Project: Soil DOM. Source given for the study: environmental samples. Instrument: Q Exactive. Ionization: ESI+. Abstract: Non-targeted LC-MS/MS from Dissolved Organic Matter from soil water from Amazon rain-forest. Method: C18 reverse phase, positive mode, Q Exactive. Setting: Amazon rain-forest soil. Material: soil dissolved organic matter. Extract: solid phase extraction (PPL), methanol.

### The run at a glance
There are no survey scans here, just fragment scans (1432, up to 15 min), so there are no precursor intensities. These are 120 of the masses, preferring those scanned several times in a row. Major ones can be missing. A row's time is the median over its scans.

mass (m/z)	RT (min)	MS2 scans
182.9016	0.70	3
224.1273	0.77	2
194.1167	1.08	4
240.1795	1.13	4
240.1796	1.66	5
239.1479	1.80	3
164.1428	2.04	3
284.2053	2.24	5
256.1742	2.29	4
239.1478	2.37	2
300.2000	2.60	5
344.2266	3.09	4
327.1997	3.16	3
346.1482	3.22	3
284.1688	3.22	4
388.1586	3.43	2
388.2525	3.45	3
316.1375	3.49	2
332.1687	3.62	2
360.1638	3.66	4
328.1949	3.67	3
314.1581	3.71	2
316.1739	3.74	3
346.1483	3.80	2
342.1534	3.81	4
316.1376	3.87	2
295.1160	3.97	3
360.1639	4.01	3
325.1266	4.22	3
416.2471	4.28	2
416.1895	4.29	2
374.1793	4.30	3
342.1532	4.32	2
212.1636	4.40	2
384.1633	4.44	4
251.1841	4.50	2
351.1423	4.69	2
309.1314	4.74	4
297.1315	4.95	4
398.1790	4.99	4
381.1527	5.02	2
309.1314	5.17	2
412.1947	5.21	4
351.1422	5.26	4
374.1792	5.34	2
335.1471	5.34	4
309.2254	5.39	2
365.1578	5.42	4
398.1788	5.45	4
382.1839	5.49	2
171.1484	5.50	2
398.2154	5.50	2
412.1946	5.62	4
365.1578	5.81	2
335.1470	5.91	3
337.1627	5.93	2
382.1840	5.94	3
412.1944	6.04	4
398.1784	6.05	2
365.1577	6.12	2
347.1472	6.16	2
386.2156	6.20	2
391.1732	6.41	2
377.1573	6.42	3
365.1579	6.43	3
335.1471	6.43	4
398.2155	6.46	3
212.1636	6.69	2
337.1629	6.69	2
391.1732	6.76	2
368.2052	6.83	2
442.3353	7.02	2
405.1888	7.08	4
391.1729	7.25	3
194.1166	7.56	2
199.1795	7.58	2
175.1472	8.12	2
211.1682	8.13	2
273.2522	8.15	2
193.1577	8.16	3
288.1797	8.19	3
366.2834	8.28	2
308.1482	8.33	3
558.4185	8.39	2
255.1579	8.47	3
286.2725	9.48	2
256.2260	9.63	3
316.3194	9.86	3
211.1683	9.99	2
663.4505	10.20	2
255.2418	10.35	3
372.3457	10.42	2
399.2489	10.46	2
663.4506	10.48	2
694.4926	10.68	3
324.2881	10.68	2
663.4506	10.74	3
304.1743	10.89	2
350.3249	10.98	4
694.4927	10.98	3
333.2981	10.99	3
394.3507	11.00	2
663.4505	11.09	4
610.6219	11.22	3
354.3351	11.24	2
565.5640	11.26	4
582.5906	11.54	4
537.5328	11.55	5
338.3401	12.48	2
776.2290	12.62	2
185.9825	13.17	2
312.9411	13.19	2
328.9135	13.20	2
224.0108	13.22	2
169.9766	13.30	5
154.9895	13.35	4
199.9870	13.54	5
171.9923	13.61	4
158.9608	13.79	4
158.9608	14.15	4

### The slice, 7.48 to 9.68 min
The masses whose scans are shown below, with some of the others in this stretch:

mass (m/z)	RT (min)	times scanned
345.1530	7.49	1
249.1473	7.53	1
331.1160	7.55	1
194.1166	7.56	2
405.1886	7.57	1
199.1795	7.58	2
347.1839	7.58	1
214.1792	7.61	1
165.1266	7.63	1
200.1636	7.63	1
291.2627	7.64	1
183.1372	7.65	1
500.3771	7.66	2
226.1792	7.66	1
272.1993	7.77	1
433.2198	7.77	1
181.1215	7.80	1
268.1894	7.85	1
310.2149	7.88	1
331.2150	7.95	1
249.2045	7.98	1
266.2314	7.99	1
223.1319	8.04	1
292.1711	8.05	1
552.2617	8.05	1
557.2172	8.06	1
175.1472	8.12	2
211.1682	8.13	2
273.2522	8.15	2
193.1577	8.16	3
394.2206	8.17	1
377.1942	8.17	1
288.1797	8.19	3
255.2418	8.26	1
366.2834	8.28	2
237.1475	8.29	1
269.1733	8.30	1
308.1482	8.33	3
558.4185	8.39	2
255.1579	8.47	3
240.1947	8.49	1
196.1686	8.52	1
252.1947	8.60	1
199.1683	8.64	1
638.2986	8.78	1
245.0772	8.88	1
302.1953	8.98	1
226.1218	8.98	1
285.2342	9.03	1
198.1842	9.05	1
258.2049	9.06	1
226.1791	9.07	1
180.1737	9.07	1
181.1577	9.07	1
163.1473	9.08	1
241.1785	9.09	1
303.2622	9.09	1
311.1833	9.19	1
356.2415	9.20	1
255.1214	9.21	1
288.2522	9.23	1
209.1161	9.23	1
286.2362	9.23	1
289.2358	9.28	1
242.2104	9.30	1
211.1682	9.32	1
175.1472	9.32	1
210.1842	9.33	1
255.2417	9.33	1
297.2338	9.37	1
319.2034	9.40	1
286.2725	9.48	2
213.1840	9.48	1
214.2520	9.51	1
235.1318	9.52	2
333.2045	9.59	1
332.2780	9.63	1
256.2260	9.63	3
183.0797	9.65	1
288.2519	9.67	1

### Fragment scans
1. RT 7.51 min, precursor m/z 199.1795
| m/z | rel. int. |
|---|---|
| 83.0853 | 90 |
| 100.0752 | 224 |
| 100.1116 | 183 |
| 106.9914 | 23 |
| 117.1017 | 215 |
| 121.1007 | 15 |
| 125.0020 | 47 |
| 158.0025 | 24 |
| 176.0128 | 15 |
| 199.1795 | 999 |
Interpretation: Peaks explained: 117.1017 C5H13N2O+, 100.1116 C6H14N+, 100.0752 C5H10NO+, 83.0853 C6H11+. C11H23N2O+; most likely C11H22N2O as [M+H]+. No structure assigned.

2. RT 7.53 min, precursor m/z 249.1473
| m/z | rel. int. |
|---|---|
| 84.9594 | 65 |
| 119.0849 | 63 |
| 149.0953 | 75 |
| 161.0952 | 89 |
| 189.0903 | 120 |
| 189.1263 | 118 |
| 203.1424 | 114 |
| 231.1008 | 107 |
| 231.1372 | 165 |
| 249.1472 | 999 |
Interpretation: C15H21O3+; most likely C15H20O3 as [M+H]+. No structure assigned.

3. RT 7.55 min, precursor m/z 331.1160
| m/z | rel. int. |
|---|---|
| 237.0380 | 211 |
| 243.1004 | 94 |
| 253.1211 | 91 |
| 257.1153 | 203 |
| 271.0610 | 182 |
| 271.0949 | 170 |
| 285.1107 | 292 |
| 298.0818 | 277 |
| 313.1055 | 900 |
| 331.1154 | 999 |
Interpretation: Fragment formulas: 313.1055 C18H17O5+, 285.1107 C17H17O4+, 257.1153 C16H17O3+, 237.0380 C11H9O6+. C18H19O6+; most likely C18H18O6 as [M+H]+. No structure assigned.
Possible structures for C18H18O6 [M+H]+ (probability): Phaeochromycin B, CCCc1cc(O)c2c(c1-c1cc(O)cc(=O)o1)CC(O)CC2=O, p=0.19 | CCCc1cc(=O)oc2c(C(=O)O)c(O)c3c(c12)OC(C)(C)C=C3, p=0.18 | CCCc1cc(=O)oc2c(C(=O)CC)c(O)c3c(c12)OC(O)C=C3, p=0.04 | Bipolarol D, COc1cc(C)c2c3c(c(O)c4c2c1OC4=O)C(C)(C)C(C)(O)O3, p=0.03 | something else, p=0.56

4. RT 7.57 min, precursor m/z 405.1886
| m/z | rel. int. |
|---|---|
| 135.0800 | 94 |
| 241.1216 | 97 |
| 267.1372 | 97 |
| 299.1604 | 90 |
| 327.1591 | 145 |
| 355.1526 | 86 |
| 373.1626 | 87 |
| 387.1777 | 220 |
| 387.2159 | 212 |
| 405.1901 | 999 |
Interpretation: Precursor loses H2O to 387.1777, CH4O to 373.1626. C22H29O7+; most likely C22H28O7 as [M+H]+. No structure assigned. Likely class: Prenol lipids.

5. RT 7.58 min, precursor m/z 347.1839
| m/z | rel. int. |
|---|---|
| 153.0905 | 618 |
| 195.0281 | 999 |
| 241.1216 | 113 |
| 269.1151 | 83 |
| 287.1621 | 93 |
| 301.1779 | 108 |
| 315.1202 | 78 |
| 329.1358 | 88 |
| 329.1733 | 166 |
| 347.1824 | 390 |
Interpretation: The ion is C20H27O5+.

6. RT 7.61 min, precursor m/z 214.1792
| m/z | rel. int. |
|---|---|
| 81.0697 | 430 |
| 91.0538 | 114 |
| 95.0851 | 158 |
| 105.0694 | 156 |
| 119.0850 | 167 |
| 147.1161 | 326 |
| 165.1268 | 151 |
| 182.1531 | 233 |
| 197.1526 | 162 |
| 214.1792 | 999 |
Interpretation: Assigned ions: 182.1531 C11H20NO+, 147.1161 C11H15+, 81.0697 C6H9+. The ion is C12H24NO2+.

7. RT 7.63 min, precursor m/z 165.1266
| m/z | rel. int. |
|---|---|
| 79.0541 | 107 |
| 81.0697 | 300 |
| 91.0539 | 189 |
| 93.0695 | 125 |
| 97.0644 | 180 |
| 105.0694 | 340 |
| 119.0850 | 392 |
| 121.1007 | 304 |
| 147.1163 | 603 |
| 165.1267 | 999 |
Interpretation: The ion is C11H17O+. Likely class: Organooxygen compounds.

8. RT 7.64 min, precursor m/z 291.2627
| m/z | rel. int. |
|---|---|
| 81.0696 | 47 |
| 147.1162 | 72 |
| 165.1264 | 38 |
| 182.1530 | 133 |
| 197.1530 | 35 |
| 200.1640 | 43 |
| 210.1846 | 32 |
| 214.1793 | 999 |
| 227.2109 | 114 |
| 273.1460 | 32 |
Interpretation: Formula candidates: C15H35N2O3+, score 0.13. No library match.

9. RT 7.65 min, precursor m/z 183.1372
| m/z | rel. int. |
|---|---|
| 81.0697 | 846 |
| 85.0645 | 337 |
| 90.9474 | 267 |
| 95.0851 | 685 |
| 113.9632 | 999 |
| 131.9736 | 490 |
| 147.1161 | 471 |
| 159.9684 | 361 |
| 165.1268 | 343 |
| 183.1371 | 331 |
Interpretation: Precursor loses H2O to 165.1268, 2 H2O to 147.1161. Assigned product ions: 95.0851 C7H11+, 81.0697 C6H9+. C11H19O2+; most likely C11H18O2 as [M+H]+. No structure assigned.

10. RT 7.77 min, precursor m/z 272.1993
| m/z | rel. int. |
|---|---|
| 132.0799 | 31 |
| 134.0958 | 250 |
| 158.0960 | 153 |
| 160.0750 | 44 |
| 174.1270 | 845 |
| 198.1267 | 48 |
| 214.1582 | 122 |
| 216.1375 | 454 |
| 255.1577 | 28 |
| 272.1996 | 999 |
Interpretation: C18H26NO+; most likely C18H25NO as [M+H]+. No structure assigned.

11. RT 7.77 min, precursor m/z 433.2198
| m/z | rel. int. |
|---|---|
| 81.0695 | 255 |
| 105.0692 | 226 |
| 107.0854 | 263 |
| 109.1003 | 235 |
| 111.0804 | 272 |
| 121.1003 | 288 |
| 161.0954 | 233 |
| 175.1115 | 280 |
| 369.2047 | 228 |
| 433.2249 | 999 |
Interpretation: Precursor loses CH2O2 + H2O to 369.2047. Peaks explained: 175.1115 C12H15O+, 121.1003 C9H13+, 111.0804 C7H11O+, 107.0854 C8H11+. Tentative composition C24H33O7+.

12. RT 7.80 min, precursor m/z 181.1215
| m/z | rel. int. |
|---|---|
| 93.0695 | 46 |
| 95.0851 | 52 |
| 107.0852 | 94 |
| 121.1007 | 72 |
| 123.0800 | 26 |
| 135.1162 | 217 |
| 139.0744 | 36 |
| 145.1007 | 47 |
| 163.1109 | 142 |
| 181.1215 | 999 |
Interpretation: Assigned ions: 163.1109 C11H15O+, 135.1162 C10H15+. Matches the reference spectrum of Dihydroactinidiolide. Formula C11H16O2, ion [M+H]+, structure CC1(C)CCCC2(C)OC(=O)C=C12. Belongs to Organoheterocyclic compounds > Benzofurans.

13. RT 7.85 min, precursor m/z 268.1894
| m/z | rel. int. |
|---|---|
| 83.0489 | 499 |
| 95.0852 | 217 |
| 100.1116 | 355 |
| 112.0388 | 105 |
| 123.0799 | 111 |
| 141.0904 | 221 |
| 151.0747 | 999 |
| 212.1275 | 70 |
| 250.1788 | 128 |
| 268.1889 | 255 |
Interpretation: The ion is C15H26NO3+.

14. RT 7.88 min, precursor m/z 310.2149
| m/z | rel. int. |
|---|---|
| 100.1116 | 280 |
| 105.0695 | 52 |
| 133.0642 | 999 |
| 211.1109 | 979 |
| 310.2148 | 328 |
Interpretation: Assigned product ions: 211.1109 C15H15O+, 133.0642 C9H9O+, 105.0695 C8H9+, 100.1116 C6H14N+. C21H28NO+; most likely C21H27NO as [M+H]+. No structure assigned.

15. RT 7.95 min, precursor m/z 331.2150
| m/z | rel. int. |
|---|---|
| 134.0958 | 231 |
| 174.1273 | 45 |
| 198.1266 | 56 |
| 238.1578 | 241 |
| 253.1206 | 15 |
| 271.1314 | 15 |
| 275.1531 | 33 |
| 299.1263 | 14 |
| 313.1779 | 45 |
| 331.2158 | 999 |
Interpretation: Precursor loses C4H8 to 275.1531. Assigned product ions: 238.1578 C17H20N+, 134.0958 C9H12N+. C23H27N2+; most likely C23H26N2 as [M+H]+. No structure assigned.

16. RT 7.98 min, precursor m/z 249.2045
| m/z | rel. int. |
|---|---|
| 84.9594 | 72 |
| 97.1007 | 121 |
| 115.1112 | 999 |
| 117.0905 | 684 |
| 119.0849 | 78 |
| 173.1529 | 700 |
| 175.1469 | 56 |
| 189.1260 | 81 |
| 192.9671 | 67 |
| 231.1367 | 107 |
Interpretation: Assigned ions: 173.1529 C10H21O2+, 117.0905 C6H13O2+, 115.1112 C7H15O+, 97.1007 C7H13+. C13H29O4+; most likely C13H28O4 as [M+H]+. No structure assigned. Likely class: Organooxygen compounds.

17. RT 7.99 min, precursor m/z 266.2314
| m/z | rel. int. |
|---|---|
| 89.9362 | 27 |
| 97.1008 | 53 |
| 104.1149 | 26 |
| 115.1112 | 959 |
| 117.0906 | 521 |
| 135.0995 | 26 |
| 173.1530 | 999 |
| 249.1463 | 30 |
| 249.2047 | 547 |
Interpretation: Elutes with scan 16, and together they fit one molecule, C13H28O4, as [M+H]+ there and [M+NH4]+ here. Precursor loses NH3 to 249.2047. Likely Tri(propylene glycol) butyl ether, CCCCOCC(C)OCC(C)OCC(C)O (C13H28O4, [M+NH4]+).
Possible structures for C13H28O4 [M+NH4]+ (probability): Tri(propylene glycol) butyl ether, CCCCOCC(C)OCC(C)OCC(C)O, p=0.71 | 3-[3-(3-butoxypropoxy)propoxy]propan-1-ol, CCCCOCCCOCCCOCCCO, p=0.08 | something else, p=0.21

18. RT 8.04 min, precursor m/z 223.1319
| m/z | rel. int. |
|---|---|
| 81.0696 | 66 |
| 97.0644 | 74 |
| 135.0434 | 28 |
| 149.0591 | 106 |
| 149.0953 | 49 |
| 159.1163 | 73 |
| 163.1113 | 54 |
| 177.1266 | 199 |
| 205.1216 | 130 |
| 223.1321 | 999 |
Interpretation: Precursor loses H2O to 205.1216, CH2O2 to 177.1266, C2H4O2 to 163.1113, CH2O2 + H2O to 159.1163. Tentative composition C13H19O3+. This scan alone may not settle the call.

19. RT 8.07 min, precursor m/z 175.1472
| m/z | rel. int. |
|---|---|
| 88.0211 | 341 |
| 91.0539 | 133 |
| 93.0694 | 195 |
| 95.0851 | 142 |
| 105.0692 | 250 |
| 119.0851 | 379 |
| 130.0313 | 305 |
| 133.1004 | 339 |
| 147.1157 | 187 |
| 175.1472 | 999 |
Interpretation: Fragment formulas: 133.1004 C10H13+, 119.0851 C9H11+, 105.0692 C8H9+, 93.0694 C7H9+. The ion is C13H19+.
Possible structures for C13H20O [M+H-H2O]+ (probability): 2,5,5-trimethyl-1,3,6,7-tetrahydronaphthalen-2-ol, CC1(O)CC=C2C(=CCCC2(C)C)C1, p=0.12 | CC1=CC2=CC(O)CC(C)(C)C2CC1 (in silico), p=0.03 | something else, p=0.85

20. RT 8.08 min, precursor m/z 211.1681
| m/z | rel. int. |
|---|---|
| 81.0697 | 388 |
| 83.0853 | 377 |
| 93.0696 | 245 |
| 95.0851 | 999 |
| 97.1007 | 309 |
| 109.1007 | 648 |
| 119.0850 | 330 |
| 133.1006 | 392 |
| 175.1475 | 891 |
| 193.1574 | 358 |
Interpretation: Fragments: 175.1475 C13H19+, 109.1007 C8H13+, 95.0851 C7H11+. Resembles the [M+H-H2O]+ spectrum of 3-hydroxylauric acid (CCCCCCCCCC(O)CC(=O)O, m/z 199.1693); the precursor differs by +C. Ion formula C13H23O2+. Treat the relationship as a lead only.

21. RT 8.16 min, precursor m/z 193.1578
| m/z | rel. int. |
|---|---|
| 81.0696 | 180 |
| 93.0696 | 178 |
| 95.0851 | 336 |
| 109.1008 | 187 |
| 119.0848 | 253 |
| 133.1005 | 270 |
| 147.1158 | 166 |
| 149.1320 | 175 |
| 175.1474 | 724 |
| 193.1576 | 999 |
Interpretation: The ion is C13H21O+. Possibly formed in the source.

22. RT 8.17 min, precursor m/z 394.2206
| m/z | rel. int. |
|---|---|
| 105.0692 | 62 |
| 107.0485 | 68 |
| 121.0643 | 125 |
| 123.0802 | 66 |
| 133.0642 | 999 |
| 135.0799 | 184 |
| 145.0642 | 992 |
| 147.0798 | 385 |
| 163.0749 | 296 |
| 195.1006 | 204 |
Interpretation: Fragment formulas: 145.0642 C10H9O+, 133.0642 C9H9O+. C21H32NO6+; most likely C21H28O6 as [M+NH4]+. No structure assigned.

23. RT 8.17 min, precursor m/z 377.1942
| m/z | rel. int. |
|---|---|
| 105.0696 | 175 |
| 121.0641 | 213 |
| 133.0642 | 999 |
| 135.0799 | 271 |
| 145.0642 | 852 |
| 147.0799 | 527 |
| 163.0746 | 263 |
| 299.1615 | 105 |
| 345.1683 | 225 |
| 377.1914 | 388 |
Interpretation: Elutes with scan 22, and the two masses fit one molecule, C21H28O6, as [M+NH4]+ there and [M+H]+ here. That would make the ion C21H29O6+.

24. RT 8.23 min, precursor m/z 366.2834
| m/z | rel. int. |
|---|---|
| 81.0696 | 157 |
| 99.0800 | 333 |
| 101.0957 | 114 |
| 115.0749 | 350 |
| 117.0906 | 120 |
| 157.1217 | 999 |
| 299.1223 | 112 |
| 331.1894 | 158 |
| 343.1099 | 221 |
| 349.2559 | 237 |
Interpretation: C18H40NO6+; most likely C18H36O6 as [M+NH4]+. No structure assigned.

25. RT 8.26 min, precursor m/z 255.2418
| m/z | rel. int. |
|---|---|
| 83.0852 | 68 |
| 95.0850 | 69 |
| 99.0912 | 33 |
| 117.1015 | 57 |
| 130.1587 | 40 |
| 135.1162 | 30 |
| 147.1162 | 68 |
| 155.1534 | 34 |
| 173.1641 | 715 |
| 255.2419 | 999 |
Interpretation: Fragment formulas: 173.1641 C9H21N2O+, 117.1015 C5H13N2O+, 95.0850 C7H11+, 83.0852 C6H11+. C15H31N2O+; most likely C15H30N2O as [M+H]+. No structure assigned.
Possible structures for C15H30N2O [M+H]+ (probability): cyclohexyl N,N-dibutylcarbamimidate, CCCCN(CCCC)C(=N)OC1CCCCC1, p=0.21 | something else, p=0.79

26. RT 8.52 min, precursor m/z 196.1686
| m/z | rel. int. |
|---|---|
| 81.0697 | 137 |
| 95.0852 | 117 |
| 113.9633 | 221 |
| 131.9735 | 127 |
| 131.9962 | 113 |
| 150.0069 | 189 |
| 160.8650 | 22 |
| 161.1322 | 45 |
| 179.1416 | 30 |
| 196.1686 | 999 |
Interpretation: Precursor loses NH3 to 179.1416, H2O + NH3 to 161.1322. Fragment formulas: 95.0852 C7H11+, 81.0697 C6H9+. Tentative composition C12H22NO+.

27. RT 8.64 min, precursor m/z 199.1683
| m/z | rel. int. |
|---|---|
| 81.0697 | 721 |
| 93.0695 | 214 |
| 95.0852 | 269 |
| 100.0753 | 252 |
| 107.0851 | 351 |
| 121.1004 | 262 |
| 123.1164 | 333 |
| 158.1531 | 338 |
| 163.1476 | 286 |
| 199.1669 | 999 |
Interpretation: Precursor loses 2 H2O to 163.1476. By mass alone: 158.1531 C9H20NO+, 123.1164 C9H15+, 95.0852 C7H11+, 81.0697 C6H9+. Formula: undetermined. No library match.

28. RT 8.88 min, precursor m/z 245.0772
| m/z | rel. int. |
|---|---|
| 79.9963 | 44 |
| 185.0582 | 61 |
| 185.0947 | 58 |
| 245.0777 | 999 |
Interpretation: Tentative composition C12H14NaO4+.

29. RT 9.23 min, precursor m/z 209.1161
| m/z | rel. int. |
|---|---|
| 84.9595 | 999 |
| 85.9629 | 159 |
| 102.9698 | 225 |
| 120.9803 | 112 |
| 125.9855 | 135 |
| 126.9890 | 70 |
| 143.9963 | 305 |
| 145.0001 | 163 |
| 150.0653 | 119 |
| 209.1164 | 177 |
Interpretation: The ion is C12H17O3+. This scan alone may not settle the call. Some main peaks are unassigned, so the spectrum may be mixed.

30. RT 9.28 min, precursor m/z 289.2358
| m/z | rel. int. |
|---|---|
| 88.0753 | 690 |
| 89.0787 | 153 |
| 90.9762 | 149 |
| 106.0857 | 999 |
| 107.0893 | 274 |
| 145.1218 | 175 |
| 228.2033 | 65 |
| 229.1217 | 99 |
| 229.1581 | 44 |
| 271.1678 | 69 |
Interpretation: The ion is C16H33O4+.

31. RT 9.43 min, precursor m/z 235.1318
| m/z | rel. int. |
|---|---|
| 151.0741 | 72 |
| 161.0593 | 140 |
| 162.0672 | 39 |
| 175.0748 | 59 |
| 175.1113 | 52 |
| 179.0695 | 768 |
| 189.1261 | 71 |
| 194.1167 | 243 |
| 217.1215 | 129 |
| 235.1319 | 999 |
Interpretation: Precursor loses H2O to 217.1215, C4H8 to 179.0695. C14H19O3+; most likely C14H18O3 as [M+H]+. No structure assigned.

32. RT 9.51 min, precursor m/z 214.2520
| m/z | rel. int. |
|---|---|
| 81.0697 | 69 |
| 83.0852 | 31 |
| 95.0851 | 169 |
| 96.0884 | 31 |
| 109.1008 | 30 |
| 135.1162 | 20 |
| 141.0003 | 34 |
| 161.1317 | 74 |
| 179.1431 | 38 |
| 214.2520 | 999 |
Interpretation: Tentative composition C14H32N+.

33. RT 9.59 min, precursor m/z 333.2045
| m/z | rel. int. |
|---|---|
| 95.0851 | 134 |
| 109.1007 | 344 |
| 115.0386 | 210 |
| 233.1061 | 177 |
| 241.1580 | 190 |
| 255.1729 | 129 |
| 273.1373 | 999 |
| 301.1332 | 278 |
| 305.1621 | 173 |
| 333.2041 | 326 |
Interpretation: The ion is C20H29O4+.

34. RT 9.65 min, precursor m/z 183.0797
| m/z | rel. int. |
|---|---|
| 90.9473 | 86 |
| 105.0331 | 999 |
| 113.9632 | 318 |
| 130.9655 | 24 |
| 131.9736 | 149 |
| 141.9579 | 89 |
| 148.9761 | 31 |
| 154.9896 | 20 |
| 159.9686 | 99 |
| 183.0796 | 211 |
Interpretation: Precursor loses C6H6 to 105.0331. Likely Benzophenone, O=C(c1ccccc1)c1ccccc1 (C13H10O, [M+H]+). Likely class: Benzene and substituted derivatives.
Possible structures for C13H10O [M+H]+ (probability): Benzophenone, O=C(c1ccccc1)c1ccccc1, p=0.80 | something else, p=0.20

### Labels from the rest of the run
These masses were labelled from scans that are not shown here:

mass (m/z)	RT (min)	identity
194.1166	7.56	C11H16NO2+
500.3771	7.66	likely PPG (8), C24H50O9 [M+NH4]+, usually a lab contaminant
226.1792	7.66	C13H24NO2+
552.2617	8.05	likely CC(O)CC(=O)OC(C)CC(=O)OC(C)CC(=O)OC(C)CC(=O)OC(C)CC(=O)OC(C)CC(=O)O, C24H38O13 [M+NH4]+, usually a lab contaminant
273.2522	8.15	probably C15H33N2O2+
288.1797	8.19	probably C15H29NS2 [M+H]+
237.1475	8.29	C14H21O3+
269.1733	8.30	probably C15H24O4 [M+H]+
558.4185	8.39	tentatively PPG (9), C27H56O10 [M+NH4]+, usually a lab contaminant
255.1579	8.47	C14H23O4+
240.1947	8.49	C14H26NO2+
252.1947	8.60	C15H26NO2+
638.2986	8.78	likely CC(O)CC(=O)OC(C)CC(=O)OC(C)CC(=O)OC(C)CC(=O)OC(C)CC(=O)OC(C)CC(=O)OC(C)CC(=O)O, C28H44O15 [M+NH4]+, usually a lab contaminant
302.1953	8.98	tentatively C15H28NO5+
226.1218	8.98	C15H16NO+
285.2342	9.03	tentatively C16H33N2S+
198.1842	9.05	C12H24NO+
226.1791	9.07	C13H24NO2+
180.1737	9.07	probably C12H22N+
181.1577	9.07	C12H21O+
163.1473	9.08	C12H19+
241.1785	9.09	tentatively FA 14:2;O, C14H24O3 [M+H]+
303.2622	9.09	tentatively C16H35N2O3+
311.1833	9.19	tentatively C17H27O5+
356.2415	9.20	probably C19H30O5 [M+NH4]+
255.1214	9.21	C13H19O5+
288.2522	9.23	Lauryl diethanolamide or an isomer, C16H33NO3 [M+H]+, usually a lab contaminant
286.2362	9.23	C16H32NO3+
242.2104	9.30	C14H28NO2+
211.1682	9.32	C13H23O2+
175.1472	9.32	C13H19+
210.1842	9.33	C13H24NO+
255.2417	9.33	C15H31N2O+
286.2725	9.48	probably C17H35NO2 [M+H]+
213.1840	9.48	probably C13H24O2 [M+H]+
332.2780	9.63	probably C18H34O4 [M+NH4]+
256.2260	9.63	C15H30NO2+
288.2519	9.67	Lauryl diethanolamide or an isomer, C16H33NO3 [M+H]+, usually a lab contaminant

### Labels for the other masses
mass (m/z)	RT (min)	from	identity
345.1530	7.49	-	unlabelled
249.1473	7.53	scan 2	probably C15H20O3 [M+H]+
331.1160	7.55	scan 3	probably C18H18O6 [M+H]+
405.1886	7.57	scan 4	probably C22H28O7 [M+H]+
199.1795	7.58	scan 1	probably C11H22N2O [M+H]+
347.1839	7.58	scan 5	C20H27O5+
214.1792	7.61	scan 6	C12H24NO2+
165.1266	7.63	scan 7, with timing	probably [M+H-H2O]+ of the molecule that gives 183.1372 (C11H18O2)
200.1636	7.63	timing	probably [M+NH4]+ of the molecule that gives 183.1372 (C11H18O2)
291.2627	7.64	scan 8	unlabelled
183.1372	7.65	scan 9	probably C11H18O2 [M+H]+
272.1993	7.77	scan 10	probably C18H25NO [M+H]+
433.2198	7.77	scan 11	tentatively C24H33O7+
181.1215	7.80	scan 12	putatively Dihydroactinidiolide, C11H16O2 [M+H]+
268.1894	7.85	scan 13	C15H26NO3+
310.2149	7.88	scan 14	probably C21H27NO [M+H]+
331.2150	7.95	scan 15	probably C23H26N2 [M+H]+
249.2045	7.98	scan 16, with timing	probably [M+H]+ of the molecule that gives 266.2314 (likely Tri(propylene glycol) butyl ether), usually a lab contaminant
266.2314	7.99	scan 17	likely Tri(propylene glycol) butyl ether, C13H28O4 [M+NH4]+, usually a lab contaminant
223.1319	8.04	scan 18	tentatively C13H19O3+
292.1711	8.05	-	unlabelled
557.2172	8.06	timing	probably [M+Na]+ of the molecule that gives 552.2617 (C24H38O13), usually a lab contaminant
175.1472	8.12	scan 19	C13H19+
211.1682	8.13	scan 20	C13H23O2+
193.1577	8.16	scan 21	C13H21O+
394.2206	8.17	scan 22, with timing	probably [M+NH4]+ of the molecule that gives 377.1942 (C21H28O6)
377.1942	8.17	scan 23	probably C21H28O6 [M+H]+
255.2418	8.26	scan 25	probably C15H30N2O [M+H]+
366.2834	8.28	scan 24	probably C18H36O6 [M+NH4]+
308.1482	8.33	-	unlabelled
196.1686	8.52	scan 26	tentatively C12H22NO+
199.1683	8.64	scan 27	unlabelled
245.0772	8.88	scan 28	tentatively C12H14NaO4+
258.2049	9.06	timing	probably [M+NH4]+ of the molecule that gives 241.1785 (tentatively FA 14:2;O)
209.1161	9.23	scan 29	probably C12H17O3+ (the spectrum may be mixed)
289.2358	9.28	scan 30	probably C16H33O4+
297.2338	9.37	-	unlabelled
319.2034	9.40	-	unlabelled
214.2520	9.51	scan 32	tentatively C14H32N+
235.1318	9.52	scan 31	probably C14H18O3 [M+H]+
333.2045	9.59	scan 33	probably C20H29O4+
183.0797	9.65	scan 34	likely Benzophenone, C13H10O [M+H]+, usually a lab contaminant

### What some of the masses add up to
- At 7.65 min, 3 masses probably come from one molecule, C11H18O2: 183.1372 [M+H]+, 200.1636 [M+NH4]+ and 165.1266 [M+H-H2O]+.
- At 7.99 min, 2 masses probably come from one molecule, likely Tri(propylene glycol) butyl ether (C13H28O4), usually a lab contaminant: 266.2314 [M+NH4]+ and 249.2045 [M+H]+.
- At 8.05 min, 2 masses probably come from one molecule, likely CC(O)CC(=O)OC(C)CC(=O)OC(C)CC(=O)OC(C)CC(=O)OC(C)CC(=O)OC(C)CC(=O)O (C24H38O13), usually a lab contaminant: 552.2617 [M+NH4]+ and 557.2172 [M+Na]+.
- At 8.17 min, 2 masses probably come from one molecule, C21H28O6: 377.1942 [M+H]+ and 394.2206 [M+NH4]+.
- At 9.09 min, 2 masses probably come from one molecule, tentatively FA 14:2;O (C14H24O3): 241.1785 [M+H]+ and 258.2049 [M+NH4]+.